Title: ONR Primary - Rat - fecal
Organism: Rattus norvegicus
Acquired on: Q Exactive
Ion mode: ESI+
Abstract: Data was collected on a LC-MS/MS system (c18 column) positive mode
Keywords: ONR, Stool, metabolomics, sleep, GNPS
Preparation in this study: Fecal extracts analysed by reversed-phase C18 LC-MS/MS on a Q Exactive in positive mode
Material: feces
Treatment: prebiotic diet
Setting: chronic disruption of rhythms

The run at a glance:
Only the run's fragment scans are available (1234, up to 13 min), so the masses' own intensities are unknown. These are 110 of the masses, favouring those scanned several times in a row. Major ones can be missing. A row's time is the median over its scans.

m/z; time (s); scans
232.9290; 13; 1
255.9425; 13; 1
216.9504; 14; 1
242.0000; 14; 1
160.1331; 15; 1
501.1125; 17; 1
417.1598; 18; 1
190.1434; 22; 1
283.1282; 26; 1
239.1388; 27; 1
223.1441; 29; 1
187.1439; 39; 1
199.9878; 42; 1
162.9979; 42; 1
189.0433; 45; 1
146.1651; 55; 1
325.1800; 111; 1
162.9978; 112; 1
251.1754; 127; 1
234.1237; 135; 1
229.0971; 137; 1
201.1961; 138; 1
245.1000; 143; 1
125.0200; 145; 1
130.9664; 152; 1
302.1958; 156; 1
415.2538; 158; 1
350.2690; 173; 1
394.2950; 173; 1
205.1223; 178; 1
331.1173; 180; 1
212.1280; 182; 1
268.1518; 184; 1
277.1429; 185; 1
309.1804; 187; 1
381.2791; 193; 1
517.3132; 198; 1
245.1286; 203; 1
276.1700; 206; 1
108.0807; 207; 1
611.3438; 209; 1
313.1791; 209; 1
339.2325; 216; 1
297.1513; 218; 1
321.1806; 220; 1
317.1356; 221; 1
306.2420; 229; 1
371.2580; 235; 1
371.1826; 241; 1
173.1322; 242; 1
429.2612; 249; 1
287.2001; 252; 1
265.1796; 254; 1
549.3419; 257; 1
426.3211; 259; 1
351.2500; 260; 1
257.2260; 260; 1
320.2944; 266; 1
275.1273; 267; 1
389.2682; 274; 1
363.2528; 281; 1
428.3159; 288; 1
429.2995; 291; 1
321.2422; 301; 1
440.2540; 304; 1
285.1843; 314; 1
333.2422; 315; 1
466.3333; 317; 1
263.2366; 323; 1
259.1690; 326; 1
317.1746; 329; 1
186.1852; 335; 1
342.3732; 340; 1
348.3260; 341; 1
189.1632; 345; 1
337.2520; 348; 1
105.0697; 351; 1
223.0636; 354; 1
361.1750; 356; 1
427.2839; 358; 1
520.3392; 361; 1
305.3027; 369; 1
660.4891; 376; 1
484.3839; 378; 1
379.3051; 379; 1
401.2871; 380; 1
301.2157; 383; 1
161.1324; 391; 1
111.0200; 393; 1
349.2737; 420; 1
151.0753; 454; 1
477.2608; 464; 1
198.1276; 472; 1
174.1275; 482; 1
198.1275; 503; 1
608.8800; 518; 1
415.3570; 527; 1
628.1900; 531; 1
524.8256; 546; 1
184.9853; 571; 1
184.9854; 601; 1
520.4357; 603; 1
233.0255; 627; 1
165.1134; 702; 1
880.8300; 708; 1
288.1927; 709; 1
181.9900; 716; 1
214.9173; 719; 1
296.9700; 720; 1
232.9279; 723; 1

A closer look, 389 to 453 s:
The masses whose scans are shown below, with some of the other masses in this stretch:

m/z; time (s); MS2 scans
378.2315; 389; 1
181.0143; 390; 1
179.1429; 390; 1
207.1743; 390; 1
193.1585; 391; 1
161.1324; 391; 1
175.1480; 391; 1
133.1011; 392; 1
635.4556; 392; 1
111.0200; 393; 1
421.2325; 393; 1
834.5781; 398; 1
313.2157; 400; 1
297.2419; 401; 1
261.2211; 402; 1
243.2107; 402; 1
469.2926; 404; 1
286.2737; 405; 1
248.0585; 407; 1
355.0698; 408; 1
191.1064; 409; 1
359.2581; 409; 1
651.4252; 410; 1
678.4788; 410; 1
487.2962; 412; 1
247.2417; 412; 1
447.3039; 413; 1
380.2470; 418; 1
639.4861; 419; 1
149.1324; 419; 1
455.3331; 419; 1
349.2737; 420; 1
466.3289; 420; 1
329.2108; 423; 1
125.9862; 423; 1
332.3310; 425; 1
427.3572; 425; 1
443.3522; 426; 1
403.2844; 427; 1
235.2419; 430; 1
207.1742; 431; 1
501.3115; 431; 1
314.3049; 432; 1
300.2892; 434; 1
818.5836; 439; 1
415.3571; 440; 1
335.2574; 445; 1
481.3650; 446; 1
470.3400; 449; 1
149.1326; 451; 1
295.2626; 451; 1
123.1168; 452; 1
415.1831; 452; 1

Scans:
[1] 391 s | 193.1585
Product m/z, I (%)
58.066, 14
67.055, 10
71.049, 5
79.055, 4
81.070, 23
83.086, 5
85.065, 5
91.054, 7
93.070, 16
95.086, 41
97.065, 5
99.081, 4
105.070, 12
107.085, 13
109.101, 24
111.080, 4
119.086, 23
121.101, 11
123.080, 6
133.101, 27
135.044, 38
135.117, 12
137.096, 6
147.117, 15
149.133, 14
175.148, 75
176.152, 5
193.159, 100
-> Losses from the precursor: H2O to 175.148, C2H6O to 147.117. Assigned product ions: 175.148 C13H19+, 133.101 C10H13+, 109.101 C8H13+, 95.086 C7H11+. C13H21O+; most likely C13H20O as [M+H]+. No structure assigned. (p = 0.81)

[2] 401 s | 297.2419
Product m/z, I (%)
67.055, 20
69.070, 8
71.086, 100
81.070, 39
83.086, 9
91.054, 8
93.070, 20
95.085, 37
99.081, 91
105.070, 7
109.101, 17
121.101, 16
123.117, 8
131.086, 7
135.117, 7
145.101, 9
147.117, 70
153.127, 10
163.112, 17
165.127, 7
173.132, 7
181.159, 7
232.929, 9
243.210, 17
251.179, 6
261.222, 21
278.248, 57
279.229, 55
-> Losses from the precursor: 2 H2O to 261.222, 3 H2O to 243.210. Peaks explained: 147.117 C11H15+, 99.081 C6H11O+, 81.070 C6H9+, 71.086 C5H11+. Tentatively the lipid FA 18:2;O (C18H32O3, [M+H]+). (p = 0.67)

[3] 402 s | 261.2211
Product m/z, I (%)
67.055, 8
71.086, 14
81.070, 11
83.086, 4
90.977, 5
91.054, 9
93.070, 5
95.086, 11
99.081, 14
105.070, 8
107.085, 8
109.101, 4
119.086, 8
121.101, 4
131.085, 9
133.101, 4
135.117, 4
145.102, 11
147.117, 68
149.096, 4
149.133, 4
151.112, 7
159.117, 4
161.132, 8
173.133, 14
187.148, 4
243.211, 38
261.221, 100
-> Elutes with scan 2, and the two masses fit one molecule, C18H32O3, as [M+H]+ there and [M+H-2H2O]+ here. The ion is then C18H29O+.

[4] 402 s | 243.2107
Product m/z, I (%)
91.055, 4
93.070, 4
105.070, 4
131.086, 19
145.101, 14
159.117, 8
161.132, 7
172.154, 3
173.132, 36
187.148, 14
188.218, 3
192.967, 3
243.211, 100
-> Assigned ions: 173.132 C13H17+, 145.101 C11H13+, 131.086 C10H11+. The ion is C18H27+. (p = 1.00)

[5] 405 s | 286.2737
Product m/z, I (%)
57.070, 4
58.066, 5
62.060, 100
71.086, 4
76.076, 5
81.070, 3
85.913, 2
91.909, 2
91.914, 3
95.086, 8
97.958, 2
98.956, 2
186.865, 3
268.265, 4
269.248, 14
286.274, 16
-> Losses: H3N (ammonia) to 269.248. Level 2: Pentadecanoyl Ethanolamide | C17H35NO2 | [M+H]+ | CCCCCCCCCCCCCCC(=O)NCCO In shorthand, NAE 15:0. Chain isomers are possible.

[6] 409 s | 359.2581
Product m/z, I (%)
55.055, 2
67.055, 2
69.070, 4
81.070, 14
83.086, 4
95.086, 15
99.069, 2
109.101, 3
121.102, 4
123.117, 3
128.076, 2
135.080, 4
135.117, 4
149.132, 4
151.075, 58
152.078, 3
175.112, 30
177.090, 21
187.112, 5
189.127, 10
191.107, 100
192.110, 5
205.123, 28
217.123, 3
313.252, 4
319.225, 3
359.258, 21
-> Peaks explained: 205.123 C13H17O2+, 191.107 C12H15O2+, 175.112 C12H15O+, 151.075 C9H11O2+, 95.086 C7H11+, 81.070 C6H9+. The ion is C23H35O3+. (p = 1.00)

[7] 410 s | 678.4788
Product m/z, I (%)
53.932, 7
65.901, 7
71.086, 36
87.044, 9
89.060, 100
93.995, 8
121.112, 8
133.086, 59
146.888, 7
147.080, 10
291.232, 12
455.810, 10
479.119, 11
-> Assigned product ions: 291.232 C19H31O2+, 147.080 C10H11O+, 133.086 C6H13O3+, 89.060 C4H9O2+, 87.044 C4H7O2+, 71.086 C5H11+. C35H68NO11+; most likely C35H64O11 as [M+NH4]+. No structure assigned. (p = 0.92). Likely class: Phenol ethers.
Candidates for C35H64O11 [M+NH4]+, with the chance of each: CCCCCCCCCc1ccc(OCCOCCOCCOCCOCCOCCOCCOCCOCCOCCO)cc1 29%; CCCCCCC(C)(C)c1ccc(OCCOCCOCCOCCOCCOCCOCCOCCOCCOCCO)cc1 14%; CC(C)C(C)CC(C)(C)c1ccc(OCCOCCOCCOCCOCCOCCOCCOCCOCCOCCO)cc1 6%; CC(C)CCCCCCc1ccc(OCCOCCOCCOCCOCCOCCOCCOCCOCCOCCO)cc1 3%; other 48%

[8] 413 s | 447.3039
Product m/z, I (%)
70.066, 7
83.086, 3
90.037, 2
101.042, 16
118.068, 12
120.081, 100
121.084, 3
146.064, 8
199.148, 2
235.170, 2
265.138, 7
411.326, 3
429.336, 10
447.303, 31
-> Ion formula probably C26H43N2O2S+. Another ion of the same compound would help confirm this. (p = 0.69)

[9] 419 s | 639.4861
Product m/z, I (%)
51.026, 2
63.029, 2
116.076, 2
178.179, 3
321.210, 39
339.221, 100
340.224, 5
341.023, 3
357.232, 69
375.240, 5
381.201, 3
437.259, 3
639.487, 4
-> Formula candidates: C36H68N2O5P+ 0.09. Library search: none.

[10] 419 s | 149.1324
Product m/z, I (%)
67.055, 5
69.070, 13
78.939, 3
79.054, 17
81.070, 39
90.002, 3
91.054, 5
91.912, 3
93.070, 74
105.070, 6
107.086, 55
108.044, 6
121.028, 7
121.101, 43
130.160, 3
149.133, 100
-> Fragment formulas: 107.086 C8H11+, 93.070 C7H9+. The ion is C11H17+. (p = 1.00)

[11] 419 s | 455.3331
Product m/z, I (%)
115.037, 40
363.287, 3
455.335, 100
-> Assigned ions: 363.287 C21H40NaO3+, 115.037 C3H8NaO3+. C24H48NaO6+; most likely C24H48O6 as [M+Na]+. No structure assigned. (p = 1.00) Likely class: Fatty Acyls.

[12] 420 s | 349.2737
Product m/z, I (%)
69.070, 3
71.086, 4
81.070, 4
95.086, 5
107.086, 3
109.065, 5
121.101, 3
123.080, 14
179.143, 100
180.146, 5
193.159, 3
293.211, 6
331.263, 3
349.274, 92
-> Assigned product ions: 293.211 C18H29O3+, 179.143 C12H19O+, 123.080 C8H11O+. The ion is C22H37O3+. (p = 1.00)

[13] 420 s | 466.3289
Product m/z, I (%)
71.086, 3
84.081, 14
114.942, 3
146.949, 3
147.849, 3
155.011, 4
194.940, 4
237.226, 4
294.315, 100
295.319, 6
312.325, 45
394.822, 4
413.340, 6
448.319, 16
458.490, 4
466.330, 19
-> Peaks explained: 312.325 C20H42NO+, 294.315 C20H40N+. C23H49NO6P+; most likely C23H48NO6P as [M+H]+. No structure assigned. (p = 0.94). Likely class: Glycerophospholipids.
Candidates for C23H48NO6P [M+H]+, with the chance of each: CCCCCCCCC=CCCCCCCCCNCCOP(=O)(O)OCC(O)CO (in silico) 9%; other 91%

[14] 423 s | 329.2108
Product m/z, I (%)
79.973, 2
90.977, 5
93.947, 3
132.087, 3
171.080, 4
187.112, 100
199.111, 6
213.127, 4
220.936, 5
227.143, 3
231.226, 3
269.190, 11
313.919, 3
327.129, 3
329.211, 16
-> Assigned product ions: 269.190 C19H25O+, 187.112 C13H15O+. C21H29O3+; most likely C21H28O3 as [M+H]+. No structure assigned. (p = 0.97). Likely class: Prenol lipids.
Candidates for C21H28O3 [M+H]+, with the chance of each: methyl 7-oxodehydroabietate, COC(=O)C1(C)CCCC2(C)c3ccc(C(C)C)cc3C(=O)CC12 49%; COC(=O)C1(C)CCCC2(C)c3cc(O)c(C(C)C)cc3C=CC12 14%; C=C(C)c1cc(O)cc2c1CCC1C(C)(C(=O)OC)CCCC21C 6%; other 31%

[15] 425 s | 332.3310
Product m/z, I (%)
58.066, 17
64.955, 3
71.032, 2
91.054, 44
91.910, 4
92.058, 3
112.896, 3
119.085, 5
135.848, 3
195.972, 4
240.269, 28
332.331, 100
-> Fragment formulas: 240.269 C16H34N+, 91.054 C7H7+, 58.066 C3H8N+. [M]+ of C23H42N: Benzyl-dimethyl-tetradecylammonium, CCCCCCCCCCCCCC[N+](C)(C)Cc1ccccc1, or an isomer much like it. (p = 0.94) Likely class: Benzene and substituted derivatives.

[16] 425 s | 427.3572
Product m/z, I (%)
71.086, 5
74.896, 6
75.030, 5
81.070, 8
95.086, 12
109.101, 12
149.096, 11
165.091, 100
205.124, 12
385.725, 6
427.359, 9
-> Peaks explained: 165.091 C10H13O2+, 109.101 C8H13+, 95.086 C7H11+. The ion is C29H47O2+. (p = 1.00).
Candidates for C29H46O2 [M+H]+, with the chance of each: CC(C)=CCCC(C)=CCCC(C)CCCC1(C)CCc2c(C)c(O)c(C)c(C)c2O1 37%; CC(C)=CCCC(C)=CCCC(C)=CCCC(C)CCc1c(C)c(O)c(C)c(C)c1O 6%; other 57%

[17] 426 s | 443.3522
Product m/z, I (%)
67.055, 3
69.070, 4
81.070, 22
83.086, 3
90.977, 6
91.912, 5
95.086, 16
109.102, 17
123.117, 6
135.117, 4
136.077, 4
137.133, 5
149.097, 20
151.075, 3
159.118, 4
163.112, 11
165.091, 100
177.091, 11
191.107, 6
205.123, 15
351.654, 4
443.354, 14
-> Assigned ions: 165.091 C10H13O2+, 149.097 C10H13O+, 81.070 C6H9+. The ion is C29H47O3+. (p = 1.00). Likely class: Prenol lipids.
Candidates, with the chance of each: 13'-carboxy-alpha-tocopherol, Cc1c(C)c2c(c(C)c1O)CCC(C)(CCCC(C)CCCC(C)CCCC(C)C(=O)O)O2 as [M+H-H2O]+ 9%; CC(C=O)=CCCC(C)CCCC(C)CCCC1(C)CCc2c(C)c(O)c(C)c(C)c2O1 as [M+H]+ (in silico) 3%; other 88%

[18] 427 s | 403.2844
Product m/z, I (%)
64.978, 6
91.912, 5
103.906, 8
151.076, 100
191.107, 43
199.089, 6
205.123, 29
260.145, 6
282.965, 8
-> Assigned ions: 205.123 C13H17O2+, 191.107 C12H15O2+, 151.076 C9H11O2+. The ion is C25H39O4+. (p = 1.00)

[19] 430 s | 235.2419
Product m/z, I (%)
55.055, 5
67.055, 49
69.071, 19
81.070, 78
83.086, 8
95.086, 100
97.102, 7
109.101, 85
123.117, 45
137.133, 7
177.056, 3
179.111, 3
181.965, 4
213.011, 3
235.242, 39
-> Assigned product ions: 109.101 C8H13+, 95.086 C7H11+, 81.070 C6H9+. The ion is C17H31+. (p = 1.00).
Candidates, with the chance of each: heptadeca-8,10-dien-7-ol, CCCCCCC=CC=CC(O)CCCCCC as [M+H-H2O]+ 14%; heptadeca-9,11-dien-8-ol, CCCCCC=CC=CC(O)CCCCCCC as [M+H-H2O]+ 14%; heptadeca-7,9-dien-6-ol, CCCCCCCC=CC=CC(O)CCCCC as [M+H-H2O]+ 13%; 3Z,6Z,9Z-Heptadecatriene, CCC=CCC=CCC=CCCCCCCC as [M+H]+ 8%; other 51%

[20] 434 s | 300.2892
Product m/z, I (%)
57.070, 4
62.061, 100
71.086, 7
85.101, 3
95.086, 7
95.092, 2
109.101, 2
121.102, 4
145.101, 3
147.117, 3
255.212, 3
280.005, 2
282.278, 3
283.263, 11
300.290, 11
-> Neutral losses: H3N (ammonia) to 283.263. Palmitoylethanolamide, C18H37NO2, [M+H]+, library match (level 2). SMILES CCCCCCCCCCCCCCCC(=O)NCCO Lipid shorthand: NAE 16:0. Chain isomers are possible. Belongs to Organic acids and derivatives > Carboximidic acids and derivatives.

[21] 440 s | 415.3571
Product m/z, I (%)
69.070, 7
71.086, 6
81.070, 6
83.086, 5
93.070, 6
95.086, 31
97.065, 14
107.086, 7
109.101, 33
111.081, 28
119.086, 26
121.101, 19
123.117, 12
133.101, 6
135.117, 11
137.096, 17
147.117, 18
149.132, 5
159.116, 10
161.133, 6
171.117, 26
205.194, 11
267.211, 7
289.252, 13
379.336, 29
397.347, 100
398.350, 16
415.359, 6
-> Fragment formulas: 397.347 C28H45O+, 379.336 C28H43+, 109.101 C8H13+, 95.086 C7H11+. C28H47O2+; most likely C28H46O2 as [M+H]+. No structure assigned. (p = 0.88) Likely class: Steroids and steroid derivatives.

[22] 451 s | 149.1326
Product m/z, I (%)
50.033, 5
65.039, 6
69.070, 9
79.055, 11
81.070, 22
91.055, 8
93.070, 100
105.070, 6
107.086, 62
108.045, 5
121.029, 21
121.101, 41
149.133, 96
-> Peaks explained: 121.101 C9H13+, 107.086 C8H11+, 93.070 C7H9+, 81.070 C6H9+. The ion is C11H17+. (p = 1.00)

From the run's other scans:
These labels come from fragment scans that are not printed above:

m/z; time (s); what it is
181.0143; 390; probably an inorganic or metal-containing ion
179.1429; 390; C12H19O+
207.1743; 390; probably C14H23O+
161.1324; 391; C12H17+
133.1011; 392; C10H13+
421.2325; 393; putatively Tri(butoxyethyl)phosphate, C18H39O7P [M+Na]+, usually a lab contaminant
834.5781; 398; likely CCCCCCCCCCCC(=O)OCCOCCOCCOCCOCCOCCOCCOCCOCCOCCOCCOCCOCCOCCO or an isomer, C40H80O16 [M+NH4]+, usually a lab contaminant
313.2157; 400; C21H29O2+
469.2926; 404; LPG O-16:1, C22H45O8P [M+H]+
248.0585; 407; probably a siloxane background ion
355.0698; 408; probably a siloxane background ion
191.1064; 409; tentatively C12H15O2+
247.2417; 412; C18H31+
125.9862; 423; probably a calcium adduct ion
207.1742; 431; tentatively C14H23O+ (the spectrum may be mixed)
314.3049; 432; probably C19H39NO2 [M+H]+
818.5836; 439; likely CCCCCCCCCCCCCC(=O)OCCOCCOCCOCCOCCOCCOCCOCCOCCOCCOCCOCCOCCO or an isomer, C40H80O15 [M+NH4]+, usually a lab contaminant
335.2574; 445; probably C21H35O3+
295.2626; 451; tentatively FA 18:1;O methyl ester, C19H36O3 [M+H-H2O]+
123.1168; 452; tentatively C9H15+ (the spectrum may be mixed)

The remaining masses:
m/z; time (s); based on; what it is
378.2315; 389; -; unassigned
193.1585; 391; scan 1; probably C13H20O [M+H]+
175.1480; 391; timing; probably [M+H-H2O]+ of the molecule that gives 193.1585 (C13H20O)
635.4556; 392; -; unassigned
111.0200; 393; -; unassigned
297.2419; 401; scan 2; tentatively FA 18:2;O, C18H32O3 [M+H]+
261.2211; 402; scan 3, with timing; probably [M+H-2H2O]+ of the molecule that gives 297.2419 (tentatively FA 18:2;O)
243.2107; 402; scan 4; C18H27+
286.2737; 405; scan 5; putatively Pentadecanoyl Ethanolamide or an isomer, C17H35NO2 [M+H]+
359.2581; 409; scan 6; C23H35O3+
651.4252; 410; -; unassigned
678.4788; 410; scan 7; probably C35H64O11 [M+NH4]+
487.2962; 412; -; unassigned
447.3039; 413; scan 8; tentatively C26H43N2O2S+
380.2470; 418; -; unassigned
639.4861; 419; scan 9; unassigned
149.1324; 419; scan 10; C11H17+
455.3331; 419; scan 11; probably C24H48O6 [M+Na]+
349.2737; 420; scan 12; C22H37O3+
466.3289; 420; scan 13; probably C23H48NO6P [M+H]+
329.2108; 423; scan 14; probably C21H28O3 [M+H]+
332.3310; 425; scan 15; Benzyl-dimethyl-tetradecylammonium or an isomer, C23H42N [M]+, usually a lab contaminant
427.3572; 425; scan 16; C29H47O2+
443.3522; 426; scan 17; C29H47O3+
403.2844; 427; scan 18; C25H39O4+
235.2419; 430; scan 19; C17H31+
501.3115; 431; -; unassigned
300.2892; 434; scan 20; putatively Palmitoylethanolamide or an isomer, C18H37NO2 [M+H]+
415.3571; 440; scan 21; probably C28H46O2 [M+H]+
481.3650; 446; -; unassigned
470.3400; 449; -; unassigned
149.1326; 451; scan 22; C11H17+
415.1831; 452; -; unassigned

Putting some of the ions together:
- At 391 s, 2 masses probably come from one molecule, C13H20O: 193.1585 [M+H]+ and 175.1480 [M+H-H2O]+.
- At 401 s, 2 masses probably come from one molecule, tentatively FA 18:2;O (C18H32O3): 297.2419 [M+H]+ and 261.2211 [M+H-2H2O]+.